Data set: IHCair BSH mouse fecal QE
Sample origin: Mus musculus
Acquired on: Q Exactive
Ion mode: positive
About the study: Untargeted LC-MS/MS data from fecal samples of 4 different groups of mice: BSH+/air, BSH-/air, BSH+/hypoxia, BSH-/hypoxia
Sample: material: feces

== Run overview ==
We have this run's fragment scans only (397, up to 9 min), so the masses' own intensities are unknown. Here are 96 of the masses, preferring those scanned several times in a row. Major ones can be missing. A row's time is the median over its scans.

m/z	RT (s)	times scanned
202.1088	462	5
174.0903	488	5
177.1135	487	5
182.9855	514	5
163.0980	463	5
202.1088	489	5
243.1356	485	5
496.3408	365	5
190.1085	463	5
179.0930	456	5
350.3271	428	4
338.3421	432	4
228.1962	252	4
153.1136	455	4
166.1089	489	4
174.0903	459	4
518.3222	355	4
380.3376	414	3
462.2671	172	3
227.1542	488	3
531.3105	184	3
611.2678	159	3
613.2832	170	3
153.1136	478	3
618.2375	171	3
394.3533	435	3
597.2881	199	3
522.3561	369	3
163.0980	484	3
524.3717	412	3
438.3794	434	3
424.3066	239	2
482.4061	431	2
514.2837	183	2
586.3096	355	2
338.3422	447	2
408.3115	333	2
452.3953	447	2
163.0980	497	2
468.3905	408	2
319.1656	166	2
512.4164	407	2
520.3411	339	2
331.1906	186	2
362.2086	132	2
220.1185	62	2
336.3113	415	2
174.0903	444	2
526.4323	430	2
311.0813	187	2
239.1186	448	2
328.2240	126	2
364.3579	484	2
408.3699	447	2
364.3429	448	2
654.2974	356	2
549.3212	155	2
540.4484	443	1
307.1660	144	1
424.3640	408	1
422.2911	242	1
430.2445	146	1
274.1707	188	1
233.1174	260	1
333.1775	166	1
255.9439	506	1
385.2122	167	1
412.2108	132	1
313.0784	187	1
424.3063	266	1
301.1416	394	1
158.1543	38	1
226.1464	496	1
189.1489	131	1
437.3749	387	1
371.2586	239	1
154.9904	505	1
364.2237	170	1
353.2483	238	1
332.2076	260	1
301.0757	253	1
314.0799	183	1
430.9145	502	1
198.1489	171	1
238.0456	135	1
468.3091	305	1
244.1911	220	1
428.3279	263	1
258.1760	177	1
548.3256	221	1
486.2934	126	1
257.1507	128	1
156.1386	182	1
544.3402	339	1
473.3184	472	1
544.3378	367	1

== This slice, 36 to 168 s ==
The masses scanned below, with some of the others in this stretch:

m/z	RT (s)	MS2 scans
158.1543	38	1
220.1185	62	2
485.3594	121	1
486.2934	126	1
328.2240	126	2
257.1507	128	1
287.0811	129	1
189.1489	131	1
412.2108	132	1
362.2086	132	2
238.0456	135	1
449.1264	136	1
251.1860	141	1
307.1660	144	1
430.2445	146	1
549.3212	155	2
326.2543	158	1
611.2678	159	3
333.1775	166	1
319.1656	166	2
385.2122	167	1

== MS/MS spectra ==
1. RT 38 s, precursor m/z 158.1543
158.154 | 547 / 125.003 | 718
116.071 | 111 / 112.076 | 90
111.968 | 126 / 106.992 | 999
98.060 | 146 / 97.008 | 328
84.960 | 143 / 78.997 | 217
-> Ion formula probably C9H20NO+. The call may need more than this one scan. Some main peaks are unassigned, so the spectrum may be mixed.

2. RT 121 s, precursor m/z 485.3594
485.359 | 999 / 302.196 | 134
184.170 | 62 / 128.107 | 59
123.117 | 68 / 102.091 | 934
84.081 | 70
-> Likely CC1(C)CC(OC(=O)CCC(=O)OC2CC(C)(C)N(CCO)C(C)(C)C2)CC(C)(C)N1CCO (C26H48N2O6, [M+H]+). (p = 0.72). Class: Piperidines.
Candidates for C26H48N2O6 [M+H]+, with the chance of each:
- 0.72 CC1(C)CC(OC(=O)CCC(=O)OC2CC(C)(C)N(CCO)C(C)(C)C2)CC(C)(C)N1CCO
- 0.04 CCON1C(C)(C)CC(OC(=O)CCC(=O)OC2CC(C)(C)N(OCC)C(C)(C)C2)CC1(C)C
- 0.24 not listed
Fragment ions:
- 485.359: precursor
- 302.196: C15H28NO5+ (*OC(=O)CCC(=O)OC1CC(C)(C)N(CCO)C(C)(C)C1)
- 184.170: C11H22NO+ (*C1CC(C)(C)N(CCO)C(C)(C)C1)
- 128.107: C7H14NO+
- 123.117: C9H15+
- 102.091: C5H12NO+
- 84.081: C5H10N+ tetrahydropyridinium (piperidine type)

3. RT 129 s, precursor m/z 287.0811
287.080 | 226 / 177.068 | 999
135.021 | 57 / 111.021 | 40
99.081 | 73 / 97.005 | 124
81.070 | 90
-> Likely CCC1(COP(C)(=O)OC)COP(C)(=O)OC1 (C9H20O6P2, [M+H]+). (p = 0.78). Class: Organooxygen compounds.
Candidates for C9H20O6P2 [M+H]+, with the chance of each:
- 0.78 CCC1(COP(C)(=O)OC)COP(C)(=O)OC1
- 0.22 not listed
Fragment ions:
- 287.080: precursor
- 177.068: C7H14O3P+ (*CC1(CC)COP(C)(=O)OC1)
- 135.021: C4H8O3P+ (loss of C5H13O3P)
- 111.021: C2H8O3P+ (loss of C7H13O3P)
- 99.081: C6H11O+ (loss of C3H10O5P2)
- 97.005: CH6O3P+ (loss of C8H15O3P)
- 81.070: C6H9+

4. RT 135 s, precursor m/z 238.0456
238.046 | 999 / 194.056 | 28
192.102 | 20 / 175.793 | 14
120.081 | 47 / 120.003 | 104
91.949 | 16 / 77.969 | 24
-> Neutral losses: CO2 to 194.056. No formula scored well. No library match.

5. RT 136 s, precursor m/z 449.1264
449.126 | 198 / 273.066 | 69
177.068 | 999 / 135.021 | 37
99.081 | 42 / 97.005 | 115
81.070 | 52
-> [M+H]+ of C15H31O9P3; best candidate, uncertain: CCC1(COP(C)(=O)OCC2(CC)COP(C)(=O)OC2)COP(C)(=O)OC1. (p = 0.68). Class: Organic phosphonic acids and derivatives.
Candidates for C15H31O9P3 [M+H]+, with the chance of each:
- 0.68 CCC1(COP(C)(=O)OCC2(CC)COP(C)(=O)OC2)COP(C)(=O)OC1
- 0.32 not listed
Fragment ions:
- 449.126: precursor
- 273.066: C8H19O6P2+ (loss of C7H13O3P)
- 177.068: C7H14O3P+
- 99.081: C6H11O+
- 97.005: CH6O3P+
- 81.070: C6H9+

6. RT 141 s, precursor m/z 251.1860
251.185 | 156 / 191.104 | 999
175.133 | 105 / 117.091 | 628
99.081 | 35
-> C12H27O5+; most likely C12H26O5 as [M+H]+. No structure assigned. Some main peaks are unassigned, so the spectrum may be mixed.

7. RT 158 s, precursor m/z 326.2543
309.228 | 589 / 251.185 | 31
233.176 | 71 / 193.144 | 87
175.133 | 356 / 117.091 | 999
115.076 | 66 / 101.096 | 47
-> [M+NH4]+ of C15H32O6; a weak lead is PPG (5), CC(O)COC(C)COC(C)COC(C)COC(C)CO or something close to it. (p = 0.57). Class: Organooxygen compounds.
Candidates for C15H32O6 [M+NH4]+, with the chance of each:
- 0.33 PPG (5), CC(O)COC(C)COC(C)COC(C)COC(C)CO
- 0.22 OCCCOCCCOCCCOCCCOCCCO
- 0.06 CC(O)COCC(C)OCC(C)OCC(C)OCC(C)O (in silico)
- 0.04 CC(O)COC(C)COCC(C)OCC(C)OCC(C)O
- 0.03 CC(O)COCC(C)OC(C)COCC(C)OC(C)CO
- 0.32 not listed
Fragment ions:
- 309.228: C15H33O6+ (loss of NH3)
- 193.144: C9H21O4+ (loss of C6H15NO2)
- 175.133: C9H19O3+
- 117.091: C6H13O2+
- 115.076: C6H11O2+
- 101.096: C6H13O+

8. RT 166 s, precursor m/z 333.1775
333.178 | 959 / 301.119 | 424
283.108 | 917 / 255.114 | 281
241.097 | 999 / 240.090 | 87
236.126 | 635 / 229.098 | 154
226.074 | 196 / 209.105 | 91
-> C16H26N2NaO4+; most likely C16H26N2O4 as [M+Na]+. No structure assigned. Some main peaks are unassigned, so the spectrum may be mixed.

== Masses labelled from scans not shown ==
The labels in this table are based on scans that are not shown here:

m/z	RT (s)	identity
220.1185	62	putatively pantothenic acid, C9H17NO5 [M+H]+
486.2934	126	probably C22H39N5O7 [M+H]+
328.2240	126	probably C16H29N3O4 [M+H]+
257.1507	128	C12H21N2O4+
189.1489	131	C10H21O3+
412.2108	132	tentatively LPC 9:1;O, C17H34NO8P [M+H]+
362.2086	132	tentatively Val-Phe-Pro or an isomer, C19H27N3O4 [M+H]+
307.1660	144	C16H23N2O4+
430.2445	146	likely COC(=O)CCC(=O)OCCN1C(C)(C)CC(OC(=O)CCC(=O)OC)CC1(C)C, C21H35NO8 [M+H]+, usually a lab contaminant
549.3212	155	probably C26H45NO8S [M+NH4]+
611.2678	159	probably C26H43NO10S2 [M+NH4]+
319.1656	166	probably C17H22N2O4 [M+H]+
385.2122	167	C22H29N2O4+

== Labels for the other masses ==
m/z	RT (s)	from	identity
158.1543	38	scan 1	tentatively C9H20NO+ (the spectrum may be mixed)
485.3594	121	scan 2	likely CC1(C)CC(OC(=O)CCC(=O)OC2CC(C)(C)N(CCO)C(C)(C)C2)CC(C)(C)N1CCO, C26H48N2O6 [M+H]+, usually a lab contaminant
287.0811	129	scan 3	likely CCC1(COP(C)(=O)OC)COP(C)(=O)OC1, C9H20O6P2 [M+H]+, usually a lab contaminant
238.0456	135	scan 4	not assigned
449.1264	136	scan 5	tentatively CCC1(COP(C)(=O)OCC2(CC)COP(C)(=O)OC2)COP(C)(=O)OC1, C15H31O9P3 [M+H]+, usually a lab contaminant
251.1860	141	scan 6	probably C12H26O5 [M+H]+ (the spectrum may be mixed)
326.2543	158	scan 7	tentatively PPG (5) or an isomer, C15H32O6 [M+NH4]+, usually a lab contaminant
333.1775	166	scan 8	probably C16H26N2O4 [M+Na]+ (the spectrum may be mixed)